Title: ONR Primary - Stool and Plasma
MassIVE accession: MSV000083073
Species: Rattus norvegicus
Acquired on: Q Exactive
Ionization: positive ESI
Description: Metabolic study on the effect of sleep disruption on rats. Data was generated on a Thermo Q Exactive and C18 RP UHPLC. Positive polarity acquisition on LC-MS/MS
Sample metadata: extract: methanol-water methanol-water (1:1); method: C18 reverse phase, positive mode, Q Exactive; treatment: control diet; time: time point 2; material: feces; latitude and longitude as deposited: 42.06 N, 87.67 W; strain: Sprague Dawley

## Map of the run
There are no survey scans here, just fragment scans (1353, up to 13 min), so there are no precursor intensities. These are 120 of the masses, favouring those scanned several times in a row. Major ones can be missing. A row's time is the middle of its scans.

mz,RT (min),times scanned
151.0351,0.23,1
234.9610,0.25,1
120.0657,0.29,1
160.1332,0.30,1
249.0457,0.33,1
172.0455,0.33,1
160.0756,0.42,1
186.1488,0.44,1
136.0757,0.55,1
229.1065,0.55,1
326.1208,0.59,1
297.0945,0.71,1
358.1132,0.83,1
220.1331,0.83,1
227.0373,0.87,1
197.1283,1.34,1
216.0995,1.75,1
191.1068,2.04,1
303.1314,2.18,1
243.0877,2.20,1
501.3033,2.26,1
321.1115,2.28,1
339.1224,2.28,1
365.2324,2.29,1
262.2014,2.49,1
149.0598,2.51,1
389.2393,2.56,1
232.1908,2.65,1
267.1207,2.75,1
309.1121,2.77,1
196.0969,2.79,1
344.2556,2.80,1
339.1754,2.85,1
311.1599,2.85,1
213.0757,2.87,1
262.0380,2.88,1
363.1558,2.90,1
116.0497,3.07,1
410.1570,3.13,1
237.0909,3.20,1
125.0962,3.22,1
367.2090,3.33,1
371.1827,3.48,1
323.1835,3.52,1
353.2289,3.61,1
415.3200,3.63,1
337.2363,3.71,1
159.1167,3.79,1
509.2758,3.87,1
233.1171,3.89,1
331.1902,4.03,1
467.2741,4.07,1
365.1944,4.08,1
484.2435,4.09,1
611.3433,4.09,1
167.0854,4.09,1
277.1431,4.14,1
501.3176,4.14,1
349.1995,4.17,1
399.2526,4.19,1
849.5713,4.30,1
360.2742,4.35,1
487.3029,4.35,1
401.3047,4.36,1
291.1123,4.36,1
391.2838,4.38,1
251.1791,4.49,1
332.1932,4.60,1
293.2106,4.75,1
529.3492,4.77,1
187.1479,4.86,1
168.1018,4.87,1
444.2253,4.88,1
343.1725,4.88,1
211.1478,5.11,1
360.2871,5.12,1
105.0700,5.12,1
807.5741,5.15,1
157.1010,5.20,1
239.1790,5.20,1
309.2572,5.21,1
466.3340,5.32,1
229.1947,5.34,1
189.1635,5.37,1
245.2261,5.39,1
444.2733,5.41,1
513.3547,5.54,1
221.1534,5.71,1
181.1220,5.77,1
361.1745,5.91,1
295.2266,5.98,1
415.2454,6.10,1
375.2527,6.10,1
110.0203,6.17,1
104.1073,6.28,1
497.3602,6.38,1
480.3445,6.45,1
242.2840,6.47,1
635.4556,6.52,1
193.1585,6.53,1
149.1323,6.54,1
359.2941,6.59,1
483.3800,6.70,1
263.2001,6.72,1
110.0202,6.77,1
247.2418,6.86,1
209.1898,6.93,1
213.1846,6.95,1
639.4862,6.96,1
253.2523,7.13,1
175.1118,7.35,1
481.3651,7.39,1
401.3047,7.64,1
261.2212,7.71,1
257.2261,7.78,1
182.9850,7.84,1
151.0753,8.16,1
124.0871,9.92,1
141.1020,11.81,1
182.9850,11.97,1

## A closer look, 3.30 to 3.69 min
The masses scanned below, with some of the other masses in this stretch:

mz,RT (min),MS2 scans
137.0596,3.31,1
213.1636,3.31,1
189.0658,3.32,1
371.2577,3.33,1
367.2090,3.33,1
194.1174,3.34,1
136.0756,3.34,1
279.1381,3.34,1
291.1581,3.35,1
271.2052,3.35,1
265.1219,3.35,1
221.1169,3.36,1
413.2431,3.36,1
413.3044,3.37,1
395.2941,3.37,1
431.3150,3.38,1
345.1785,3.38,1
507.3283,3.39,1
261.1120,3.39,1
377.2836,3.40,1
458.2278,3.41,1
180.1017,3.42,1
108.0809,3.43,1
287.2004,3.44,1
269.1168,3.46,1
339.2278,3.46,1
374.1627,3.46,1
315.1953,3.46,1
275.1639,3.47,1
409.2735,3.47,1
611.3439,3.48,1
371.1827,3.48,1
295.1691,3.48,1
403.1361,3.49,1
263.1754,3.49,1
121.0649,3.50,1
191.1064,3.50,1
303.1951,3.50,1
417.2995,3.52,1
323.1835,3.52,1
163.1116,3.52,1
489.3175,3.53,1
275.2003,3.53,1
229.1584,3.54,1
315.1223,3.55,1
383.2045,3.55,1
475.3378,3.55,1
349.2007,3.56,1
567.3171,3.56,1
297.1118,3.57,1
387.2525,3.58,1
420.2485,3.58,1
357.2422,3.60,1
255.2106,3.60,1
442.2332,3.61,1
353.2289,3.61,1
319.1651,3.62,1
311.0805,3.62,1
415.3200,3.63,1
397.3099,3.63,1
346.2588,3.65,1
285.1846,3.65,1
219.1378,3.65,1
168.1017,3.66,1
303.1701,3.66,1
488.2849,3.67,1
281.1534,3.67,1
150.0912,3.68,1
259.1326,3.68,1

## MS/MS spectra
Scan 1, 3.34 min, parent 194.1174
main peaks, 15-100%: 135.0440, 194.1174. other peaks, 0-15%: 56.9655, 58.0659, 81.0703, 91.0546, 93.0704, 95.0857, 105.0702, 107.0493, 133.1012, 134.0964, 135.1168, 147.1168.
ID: The ion is C11H16NO2+.
Peak formulas, by exact mass:
- 194.1174 C11H16NO2+ precursor
- 135.1168 C10H15+
- 135.0440 C8H7O2+
- 134.0964 C9H12N+
- 133.1012 C10H13+
- 107.0493 C7H7O+
- 105.0702 C8H9+
- 95.0857 C7H11+
- 93.0704 C7H9+
- 91.0546 C7H7+
- 81.0703 C6H9+
- 58.0659 C3H8N+

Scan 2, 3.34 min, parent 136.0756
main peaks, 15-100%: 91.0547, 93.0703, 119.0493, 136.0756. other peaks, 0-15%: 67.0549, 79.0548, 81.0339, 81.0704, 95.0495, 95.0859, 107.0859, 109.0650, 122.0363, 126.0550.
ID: The ion is C8H10NO+.
Peak formulas, by exact mass:
- 136.0756 C8H10NO+ precursor
- 119.0493 C8H7O+
- 109.0650 C7H9O+
- 95.0495 C6H7O+
- 93.0703 C7H9+
- 91.0547 C7H7+
- 81.0704 C6H9+
- 81.0339 C5H5O+
- 79.0548 C6H7+
- 67.0549 C5H7+

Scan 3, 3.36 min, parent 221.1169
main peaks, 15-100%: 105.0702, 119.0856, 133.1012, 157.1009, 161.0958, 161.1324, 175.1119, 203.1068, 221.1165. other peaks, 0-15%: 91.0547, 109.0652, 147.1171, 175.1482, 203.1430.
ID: Likely formula C13H16O3 ([M+H]+, ion C13H17O3+).
Peak formulas, by exact mass:
- 221.1165 C13H17O3+ precursor
- 203.1068 C13H15O2+
- 175.1119 C12H15O+
- 161.0958 C11H13O+
- 157.1009 C12H13+
- 147.1171 C11H15+
- 133.1012 C10H13+
- 119.0856 C9H11+
- 109.0652 C7H9O+
- 105.0702 C8H9+
- 91.0547 C7H7+

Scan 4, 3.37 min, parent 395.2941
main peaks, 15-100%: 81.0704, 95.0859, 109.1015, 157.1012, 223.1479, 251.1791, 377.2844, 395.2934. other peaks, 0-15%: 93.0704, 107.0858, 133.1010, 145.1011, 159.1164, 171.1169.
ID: The ion is C27H39O2+. Likely class: Steroids and steroid derivatives.
Peak formulas, by exact mass:
- 395.2934 C27H39O2+ precursor
- 377.2844 C27H37O+
- 251.1791 C19H23+
- 223.1479 C17H19+
- 171.1169 C13H15+
- 159.1164 C12H15+
- 157.1012 C12H13+
- 145.1011 C11H13+
- 133.1010 C10H13+
- 109.1015 C8H13+
- 107.0858 C8H11+
- 95.0859 C7H11+
- 93.0704 C7H9+
- 81.0704 C6H9+

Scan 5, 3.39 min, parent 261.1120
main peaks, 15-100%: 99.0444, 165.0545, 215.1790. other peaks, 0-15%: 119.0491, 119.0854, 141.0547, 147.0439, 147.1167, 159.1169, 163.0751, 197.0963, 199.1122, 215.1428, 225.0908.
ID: The ion is C15H17O4+.
Peak formulas, by exact mass:
- 225.0908 C15H13O2+
- 199.1122 C14H15O+
- 197.0963 C14H13O+
- 165.0545 C9H9O3+
- 163.0751 C10H11O2+
- 159.1169 C12H15+
- 147.1167 C11H15+
- 147.0439 C9H7O2+
- 141.0547 C7H9O3+
- 119.0854 C9H11+
- 119.0491 C8H7O+
- 99.0444 C5H7O2+

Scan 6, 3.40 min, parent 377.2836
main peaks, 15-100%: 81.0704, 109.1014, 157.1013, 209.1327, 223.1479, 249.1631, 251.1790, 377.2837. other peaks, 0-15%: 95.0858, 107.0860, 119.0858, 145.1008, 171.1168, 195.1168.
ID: The ion is C27H37O+. Likely class: Steroids and steroid derivatives.
Peak formulas, by exact mass:
- 377.2837 C27H37O+ precursor
- 251.1790 C19H23+
- 223.1479 C17H19+
- 209.1327 C16H17+
- 195.1168 C15H15+
- 171.1168 C13H15+
- 157.1013 C12H13+
- 145.1008 C11H13+
- 119.0858 C9H11+
- 109.1014 C8H13+
- 107.0860 C8H11+
- 95.0858 C7H11+
- 81.0704 C6H9+

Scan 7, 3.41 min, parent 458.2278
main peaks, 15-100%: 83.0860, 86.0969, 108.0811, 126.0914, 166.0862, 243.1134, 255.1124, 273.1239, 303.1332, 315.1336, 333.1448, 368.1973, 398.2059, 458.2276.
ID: Tentative composition C24H32N3O6+.
Peak formulas, by exact mass:
- 458.2276 C24H32N3O6+ precursor
- 368.1973 C21H26N3O3+
- 333.1448 C17H21N2O5+
- 315.1336 C17H19N2O4+
- 273.1239 C15H17N2O3+
- 255.1124 C15H15N2O2+
- 243.1134 C14H15N2O2+
- 166.0862 C9H12NO2+
- 126.0914 C7H12NO+
- 108.0811 C7H10N+
- 86.0969 C5H12N+
- 83.0860 C6H11+

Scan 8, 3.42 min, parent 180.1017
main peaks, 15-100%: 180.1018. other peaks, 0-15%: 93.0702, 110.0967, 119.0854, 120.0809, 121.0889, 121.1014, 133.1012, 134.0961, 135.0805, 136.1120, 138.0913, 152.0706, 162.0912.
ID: The ion is C10H14NO2+.
Peak formulas, by exact mass:
- 180.1018 C10H14NO2+ precursor
- 162.0912 C10H12NO+
- 152.0706 C8H10NO2+
- 138.0913 C8H12NO+
- 136.1120 C9H14N+
- 135.0805 C9H11O+
- 134.0961 C9H12N+
- 121.1014 C9H13+
- 121.0889 C8H11N+•
- 120.0809 C8H10N+
- 119.0854 C9H11+
- 110.0967 C7H12N+
- 93.0702 C7H9+

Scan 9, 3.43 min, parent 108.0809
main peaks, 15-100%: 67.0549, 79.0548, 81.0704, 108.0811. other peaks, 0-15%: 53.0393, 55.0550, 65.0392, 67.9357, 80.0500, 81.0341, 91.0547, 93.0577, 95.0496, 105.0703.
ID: The ion is C7H10N+.
Peak formulas, by exact mass:
- 108.0811 C7H10N+ precursor
- 93.0577 C6H7N+•
- 91.0547 C7H7+
- 81.0704 C6H9+
- 80.0500 C5H6N+
- 79.0548 C6H7+
- 67.0549 C5H7+
- 65.0392 C5H5+
- 55.0550 C4H7+
- 53.0393 C4H5+

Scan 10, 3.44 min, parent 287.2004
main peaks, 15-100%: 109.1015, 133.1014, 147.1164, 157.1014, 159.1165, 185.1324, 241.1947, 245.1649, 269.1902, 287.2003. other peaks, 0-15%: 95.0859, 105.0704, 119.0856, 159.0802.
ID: The ion is C19H27O2+.
Peak formulas, by exact mass:
- 287.2003 C19H27O2+ precursor
- 269.1902 C19H25O+
- 241.1947 C18H25+
- 185.1324 C14H17+
- 159.1165 C12H15+
- 159.0802 C11H11O+
- 157.1014 C12H13+
- 147.1164 C11H15+
- 133.1014 C10H13+
- 119.0856 C9H11+
- 109.1015 C8H13+
- 105.0704 C8H9+
- 95.0859 C7H11+

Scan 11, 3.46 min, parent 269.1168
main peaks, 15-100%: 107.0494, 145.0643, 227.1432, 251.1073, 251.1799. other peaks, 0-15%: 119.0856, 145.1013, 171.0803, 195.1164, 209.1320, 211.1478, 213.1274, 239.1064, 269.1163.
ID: The ion is C17H17O3+.
Peak formulas, by exact mass:
- 269.1163 C17H17O3+ precursor
- 251.1073 C17H15O2+
- 239.1064 C16H15O2+
- 213.1274 C15H17O+
- 195.1164 C15H15+
- 171.0803 C12H11O+
- 145.1013 C11H13+
- 145.0643 C10H9O+
- 119.0856 C9H11+
- 107.0494 C7H7O+

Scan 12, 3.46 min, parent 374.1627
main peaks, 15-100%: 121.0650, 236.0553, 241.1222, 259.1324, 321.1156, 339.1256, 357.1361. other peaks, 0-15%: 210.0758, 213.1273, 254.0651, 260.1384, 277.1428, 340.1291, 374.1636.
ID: Likely formula C17H24O6S ([M+NH4]+, ion C17H28NO6S+).
Peak formulas, by exact mass:
- 374.1636 C17H28NO6S+ precursor
- 357.1361 C17H25O6S+
- 339.1256 C17H23O5S+
- 321.1156 C17H21O4S+
- 259.1324 C16H19O3+
- 241.1222 C16H17O2+
- 213.1273 C15H17O+
- 210.0758 C10H12NO4+
- 121.0650 C8H9O+

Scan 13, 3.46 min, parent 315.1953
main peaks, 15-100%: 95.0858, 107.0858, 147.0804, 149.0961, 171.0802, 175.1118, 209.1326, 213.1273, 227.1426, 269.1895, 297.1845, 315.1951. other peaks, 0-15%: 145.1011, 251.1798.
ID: The ion is C20H27O3+.
Peak formulas, by exact mass:
- 315.1951 C20H27O3+ precursor
- 297.1845 C20H25O2+
- 269.1895 C19H25O+
- 251.1798 C19H23+
- 227.1426 C16H19O+
- 213.1273 C15H17O+
- 209.1326 C16H17+
- 175.1118 C12H15O+
- 171.0802 C12H11O+
- 149.0961 C10H13O+
- 147.0804 C10H11O+
- 145.1011 C11H13+
- 107.0858 C8H11+
- 95.0858 C7H11+
Possible structures (probability):
- CC(C)c1ccc2c(c1)C(=O)CC1C(C)(C(=O)O)CCCC21C as [M+H]+, p=0.14
- CC(C)(O)c1ccc2c(c1)C(O)CC1C(C)(C(=O)O)CCCC21C as [M+H-H2O]+, p=0.06
- other, p=0.80

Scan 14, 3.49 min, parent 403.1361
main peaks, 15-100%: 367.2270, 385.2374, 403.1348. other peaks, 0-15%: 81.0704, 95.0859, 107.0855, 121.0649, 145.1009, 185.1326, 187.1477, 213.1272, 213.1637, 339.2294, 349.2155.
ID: Low-mass fragments fit 145.1009 C11H13+, 121.0649 C8H9O+, 107.0855 C8H11+, 95.0859 C7H11+, 81.0704 C6H9+. No confident formula. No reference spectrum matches.

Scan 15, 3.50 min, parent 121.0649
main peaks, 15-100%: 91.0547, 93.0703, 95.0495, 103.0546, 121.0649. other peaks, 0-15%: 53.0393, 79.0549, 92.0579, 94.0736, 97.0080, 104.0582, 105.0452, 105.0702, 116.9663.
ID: The ion is C8H9O+. Likely class: Benzene and substituted derivatives.
Peak formulas, by exact mass:
- 121.0649 C8H9O+ precursor
- 103.0546 C8H7+
- 95.0495 C6H7O+
- 93.0703 C7H9+
- 91.0547 C7H7+
- 79.0549 C6H7+

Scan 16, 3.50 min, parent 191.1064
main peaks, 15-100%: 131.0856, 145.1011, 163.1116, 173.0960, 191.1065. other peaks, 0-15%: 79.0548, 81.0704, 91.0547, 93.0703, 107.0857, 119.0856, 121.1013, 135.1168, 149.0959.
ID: The ion is C12H15O2+.
Peak formulas, by exact mass:
- 191.1065 C12H15O2+ precursor
- 173.0960 C12H13O+
- 163.1116 C11H15O+
- 149.0959 C10H13O+
- 145.1011 C11H13+
- 135.1168 C10H15+
- 131.0856 C10H11+
- 121.1013 C9H13+
- 119.0856 C9H11+
- 107.0857 C8H11+
- 93.0703 C7H9+
- 91.0547 C7H7+
- 81.0704 C6H9+
- 79.0548 C6H7+

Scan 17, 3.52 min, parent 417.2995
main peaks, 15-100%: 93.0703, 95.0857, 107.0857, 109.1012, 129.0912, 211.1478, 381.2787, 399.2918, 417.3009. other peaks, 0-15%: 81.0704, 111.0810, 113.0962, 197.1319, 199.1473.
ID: Neutral losses: 2 H2O to 381.2787. Low-mass fragments fit 129.0912 C7H13O2+, 113.0962 C7H13O+, 111.0810 C7H11O+, 109.1012 C8H13+, 107.0857 C8H11+, 95.0857 C7H11+, 93.0703 C7H9+, 81.0704 C6H9+. No confident formula. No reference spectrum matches.

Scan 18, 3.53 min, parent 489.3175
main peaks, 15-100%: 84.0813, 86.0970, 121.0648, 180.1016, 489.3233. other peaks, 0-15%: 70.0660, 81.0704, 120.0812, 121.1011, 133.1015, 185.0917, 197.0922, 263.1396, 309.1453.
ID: Low-mass fragments fit 133.1015 C10H13+, 121.1011 C9H13+, 121.0648 C8H9O+, 120.0812 C8H10N+, 86.0970 C5H12N+, 84.0813 C5H10N+, 81.0704 C6H9+. No confident formula. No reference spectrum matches.

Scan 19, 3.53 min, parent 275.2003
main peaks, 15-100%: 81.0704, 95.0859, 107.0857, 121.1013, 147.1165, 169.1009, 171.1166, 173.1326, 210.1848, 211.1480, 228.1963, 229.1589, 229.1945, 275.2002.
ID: The ion is C18H27O2+.
Peak formulas, by exact mass:
- 275.2002 C18H27O2+ precursor
- 229.1945 C17H25+
- 229.1589 C16H21O+
- 211.1480 C16H19+
- 173.1326 C13H17+
- 171.1166 C13H15+
- 147.1165 C11H15+
- 121.1013 C9H13+
- 107.0857 C8H11+
- 95.0859 C7H11+
- 81.0704 C6H9+

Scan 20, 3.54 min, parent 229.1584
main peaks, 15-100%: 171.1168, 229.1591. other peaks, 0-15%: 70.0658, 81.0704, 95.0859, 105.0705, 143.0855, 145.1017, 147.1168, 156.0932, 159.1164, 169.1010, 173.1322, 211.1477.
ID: The ion is C16H21O+.
Peak formulas, by exact mass:
- 229.1591 C16H21O+ precursor
- 211.1477 C16H19+
- 173.1322 C13H17+
- 171.1168 C13H15+
- 169.1010 C13H13+
- 159.1164 C12H15+
- 147.1168 C11H15+
- 145.1017 C11H13+
- 143.0855 C11H11+
- 105.0705 C8H9+
- 95.0859 C7H11+
- 81.0704 C6H9+

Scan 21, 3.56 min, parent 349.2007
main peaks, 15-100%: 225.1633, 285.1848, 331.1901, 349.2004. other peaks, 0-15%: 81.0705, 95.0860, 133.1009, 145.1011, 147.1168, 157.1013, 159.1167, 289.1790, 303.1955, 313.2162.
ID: Likely formula C20H28O5 ([M+H]+, ion C20H29O5+).
Peak formulas, by exact mass:
- 349.2004 C20H29O5+ precursor
- 331.1901 C20H27O4+
- 303.1955 C19H27O3+
- 285.1848 C19H25O2+
- 225.1633 C17H21+
- 159.1167 C12H15+
- 157.1013 C12H13+
- 147.1168 C11H15+
- 145.1011 C11H13+
- 133.1009 C10H13+
- 95.0860 C7H11+
- 81.0705 C6H9+

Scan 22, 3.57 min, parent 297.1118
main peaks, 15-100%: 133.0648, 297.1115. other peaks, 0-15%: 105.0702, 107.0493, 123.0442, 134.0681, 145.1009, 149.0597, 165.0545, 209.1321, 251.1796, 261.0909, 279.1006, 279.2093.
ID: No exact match. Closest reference: Enterolactone, O=C1OCC(Cc2cccc(O)c2)C1Cc1cccc(O)c1 ([M+H-H2O]+ 281.1172), shifted by +15.9949 (+O). That gives C18H17O4+. Probably an extra oxygen (hydroxylated or oxidized form); the site is not known. Treat the relationship as a lead only.
Peak formulas, by exact mass:
- 297.1115 C18H17O4+ precursor
- 261.0909 C18H13O2+
- 165.0545 C9H9O3+
- 149.0597 C9H9O2+
- 133.0648 C9H9O+
- 123.0442 C7H7O2+
- 107.0493 C7H7O+
- 105.0702 C8H9+

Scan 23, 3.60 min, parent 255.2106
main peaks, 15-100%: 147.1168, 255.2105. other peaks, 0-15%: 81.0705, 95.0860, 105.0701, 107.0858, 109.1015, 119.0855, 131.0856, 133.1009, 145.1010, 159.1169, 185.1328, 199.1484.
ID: The ion is C19H27+. Likely class: Steroids and steroid derivatives.
Peak formulas, by exact mass:
- 255.2105 C19H27+ precursor
- 199.1484 C15H19+
- 185.1328 C14H17+
- 159.1169 C12H15+
- 147.1168 C11H15+
- 145.1010 C11H13+
- 133.1009 C10H13+
- 131.0856 C10H11+
- 119.0855 C9H11+
- 109.1015 C8H13+
- 107.0858 C8H11+
- 105.0701 C8H9+
- 95.0860 C7H11+
- 81.0705 C6H9+

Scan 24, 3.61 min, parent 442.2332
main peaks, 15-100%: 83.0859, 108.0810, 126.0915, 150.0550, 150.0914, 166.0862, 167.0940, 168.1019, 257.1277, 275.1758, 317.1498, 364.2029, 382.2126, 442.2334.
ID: Tentative composition C24H32N3O5+.
Peak formulas, by exact mass:
- 442.2334 C24H32N3O5+ precursor
- 382.2126 C22H28N3O3+
- 364.2029 C22H26N3O2+
- 317.1498 C17H21N2O4+
- 275.1758 C16H23N2O2+
- 168.1019 C9H14NO2+
- 167.0940 C9H13NO2+•
- 166.0862 C9H12NO2+
- 150.0914 C9H12NO+
- 150.0550 C8H8NO2+
- 126.0915 C7H12NO+
- 108.0810 C7H10N+
- 83.0859 C6H11+

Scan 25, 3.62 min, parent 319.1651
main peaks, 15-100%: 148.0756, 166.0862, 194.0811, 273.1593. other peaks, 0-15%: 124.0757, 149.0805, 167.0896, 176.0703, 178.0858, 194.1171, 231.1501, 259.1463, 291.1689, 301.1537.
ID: Likely formula C17H22N2O4 ([M+H]+, ion C17H23N2O4+).
Peak formulas, by exact mass:
- 273.1593 C16H21N2O2+
- 194.1171 C11H16NO2+
- 194.0811 C10H12NO3+
- 176.0703 C10H10NO2+
- 166.0862 C9H12NO2+
- 148.0756 C9H10NO+
- 124.0757 C7H10NO+

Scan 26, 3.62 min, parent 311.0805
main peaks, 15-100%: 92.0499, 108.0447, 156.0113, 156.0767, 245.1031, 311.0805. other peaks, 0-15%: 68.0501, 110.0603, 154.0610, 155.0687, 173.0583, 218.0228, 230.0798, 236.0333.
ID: [M+H]+, C12H14N4O4S, COc1cc(NS(=O)(=O)c2ccc(N)cc2)nc(OC)n1, Sulfadimethoxine [level 2] The spectrum does not separate it from Sulfadoxine (COc1ncnc(NS(=O)(=O)c2ccc(N)cc2)c1OC). Belongs to Benzenoids > Benzene and substituted derivatives.
Peak formulas, by exact mass:
- 311.0805 C12H15N4O4S+ precursor
- 245.1031 C12H13N4O2+
- 218.0228 C6H8N3O4S+
- 156.0767 C6H10N3O2+
- 156.0113 C6H6NO2S+
- 154.0610 C6H8N3O2+
- 110.0603 C6H8NO+
- 108.0447 C6H6NO+
- 92.0499 C6H6N+

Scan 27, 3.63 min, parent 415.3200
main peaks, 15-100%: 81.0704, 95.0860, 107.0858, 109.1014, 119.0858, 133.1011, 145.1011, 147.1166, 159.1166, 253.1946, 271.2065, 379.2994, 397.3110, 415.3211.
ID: The ion is C27H43O3+. Likely class: Steroids and steroid derivatives.
Peak formulas, by exact mass:
- 415.3211 C27H43O3+ precursor
- 397.3110 C27H41O2+
- 379.2994 C27H39O+
- 271.2065 C19H27O+
- 253.1946 C19H25+
- 159.1166 C12H15+
- 147.1166 C11H15+
- 145.1011 C11H13+
- 133.1011 C10H13+
- 119.0858 C9H11+
- 109.1014 C8H13+
- 107.0858 C8H11+
- 95.0860 C7H11+
- 81.0704 C6H9+

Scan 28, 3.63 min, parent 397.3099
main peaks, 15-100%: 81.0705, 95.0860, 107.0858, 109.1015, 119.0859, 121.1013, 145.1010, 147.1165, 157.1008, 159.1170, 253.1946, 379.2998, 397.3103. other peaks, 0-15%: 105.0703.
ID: The ion is C27H41O2+. Likely class: Steroids and steroid derivatives.
Peak formulas, by exact mass:
- 397.3103 C27H41O2+ precursor
- 379.2998 C27H39O+
- 253.1946 C19H25+
- 159.1170 C12H15+
- 157.1008 C12H13+
- 147.1165 C11H15+
- 145.1010 C11H13+
- 121.1013 C9H13+
- 119.0859 C9H11+
- 109.1015 C8H13+
- 107.0858 C8H11+
- 105.0703 C8H9+
- 95.0860 C7H11+
- 81.0705 C6H9+

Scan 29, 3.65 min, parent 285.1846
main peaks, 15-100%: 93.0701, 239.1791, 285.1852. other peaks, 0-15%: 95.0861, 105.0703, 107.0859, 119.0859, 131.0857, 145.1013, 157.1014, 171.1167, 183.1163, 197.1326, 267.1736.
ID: The ion is C19H25O2+.
Peak formulas, by exact mass:
- 285.1852 C19H25O2+ precursor
- 239.1791 C18H23+
- 197.1326 C15H17+
- 183.1163 C14H15+
- 171.1167 C13H15+
- 157.1014 C12H13+
- 145.1013 C11H13+
- 131.0857 C10H11+
- 119.0859 C9H11+
- 107.0859 C8H11+
- 105.0703 C8H9+
- 95.0861 C7H11+
- 93.0701 C7H9+

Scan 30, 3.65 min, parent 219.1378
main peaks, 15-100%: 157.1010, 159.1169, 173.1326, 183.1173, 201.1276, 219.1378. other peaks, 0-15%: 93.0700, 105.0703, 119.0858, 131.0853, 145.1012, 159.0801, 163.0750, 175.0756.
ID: The ion is C14H19O2+.
Peak formulas, by exact mass:
- 219.1378 C14H19O2+ precursor
- 201.1276 C14H17O+
- 183.1173 C14H15+
- 175.0756 C11H11O2+
- 173.1326 C13H17+
- 163.0750 C10H11O2+
- 159.1169 C12H15+
- 159.0801 C11H11O+
- 157.1010 C12H13+
- 145.1012 C11H13+
- 131.0853 C10H11+
- 119.0858 C9H11+
- 105.0703 C8H9+
- 93.0700 C7H9+

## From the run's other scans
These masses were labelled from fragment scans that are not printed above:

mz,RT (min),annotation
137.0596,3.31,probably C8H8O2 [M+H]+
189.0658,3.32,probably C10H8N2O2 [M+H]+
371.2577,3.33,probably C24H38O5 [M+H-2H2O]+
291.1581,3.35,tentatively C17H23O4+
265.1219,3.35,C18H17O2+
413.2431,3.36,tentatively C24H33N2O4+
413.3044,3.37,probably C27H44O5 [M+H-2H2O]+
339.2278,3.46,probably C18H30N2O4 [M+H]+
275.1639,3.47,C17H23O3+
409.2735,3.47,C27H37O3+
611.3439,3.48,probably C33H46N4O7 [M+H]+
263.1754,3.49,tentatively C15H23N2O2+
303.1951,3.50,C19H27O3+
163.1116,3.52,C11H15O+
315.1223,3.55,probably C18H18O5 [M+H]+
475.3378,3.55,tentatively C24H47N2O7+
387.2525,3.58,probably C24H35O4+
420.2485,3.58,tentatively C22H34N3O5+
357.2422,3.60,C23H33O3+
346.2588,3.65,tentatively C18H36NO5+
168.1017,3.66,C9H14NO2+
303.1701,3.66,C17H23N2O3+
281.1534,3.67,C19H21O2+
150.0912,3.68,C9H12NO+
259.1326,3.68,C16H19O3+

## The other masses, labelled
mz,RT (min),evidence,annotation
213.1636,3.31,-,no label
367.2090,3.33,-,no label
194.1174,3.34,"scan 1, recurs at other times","C11H16NO2+ (perhaps background, or a peak's tail)"
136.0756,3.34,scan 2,C8H10NO+
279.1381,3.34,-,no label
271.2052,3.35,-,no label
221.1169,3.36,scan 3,probably C13H16O3 [M+H]+
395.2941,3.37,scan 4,C27H39O2+
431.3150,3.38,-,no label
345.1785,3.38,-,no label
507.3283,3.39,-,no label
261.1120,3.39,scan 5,C15H17O4+
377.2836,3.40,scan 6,C27H37O+
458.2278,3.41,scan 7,tentatively C24H32N3O6+
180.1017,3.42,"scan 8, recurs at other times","C10H14NO2+ (perhaps background, or a peak's tail)"
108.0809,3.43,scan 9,C7H10N+
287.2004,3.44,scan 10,C19H27O2+
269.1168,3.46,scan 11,C17H17O3+
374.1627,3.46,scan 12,probably C17H24O6S [M+NH4]+
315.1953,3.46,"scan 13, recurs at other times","C20H27O3+ (perhaps background, or a peak's tail)"
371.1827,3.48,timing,probably [M+Na]+ of the molecule that gives 349.2007 (C20H28O5)
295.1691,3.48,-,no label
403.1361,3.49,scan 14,no label
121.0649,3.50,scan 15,C8H9O+
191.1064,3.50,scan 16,C12H15O2+
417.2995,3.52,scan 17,no label
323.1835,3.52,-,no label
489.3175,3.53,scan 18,no label
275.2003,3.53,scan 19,C18H27O2+
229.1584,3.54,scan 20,C16H21O+
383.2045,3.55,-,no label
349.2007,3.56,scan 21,probably C20H28O5 [M+H]+
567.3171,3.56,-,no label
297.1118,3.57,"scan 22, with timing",probably [M+H-H2O]+ of the molecule that gives 315.1223 (C18H18O5)
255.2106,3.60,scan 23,C19H27+
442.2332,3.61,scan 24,tentatively C24H32N3O5+
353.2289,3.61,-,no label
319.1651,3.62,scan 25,probably C17H22N2O4 [M+H]+
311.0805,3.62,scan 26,"putatively Sulfadimethoxine or an isomer, C12H14N4O4S [M+H]+, often an added standard"
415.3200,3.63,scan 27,C27H43O3+
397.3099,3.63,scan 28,C27H41O2+
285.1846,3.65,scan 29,C19H25O2+
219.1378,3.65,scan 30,C14H19O2+
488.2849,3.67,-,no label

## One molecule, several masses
- At 3.55 min, 2 masses probably come from one molecule, C18H18O5: 315.1223 [M+H]+ and 297.1118 [M+H-H2O]+.
- At 3.56 min, 2 masses probably come from one molecule, C20H28O5: 349.2007 [M+H]+ and 371.1827 [M+Na]+.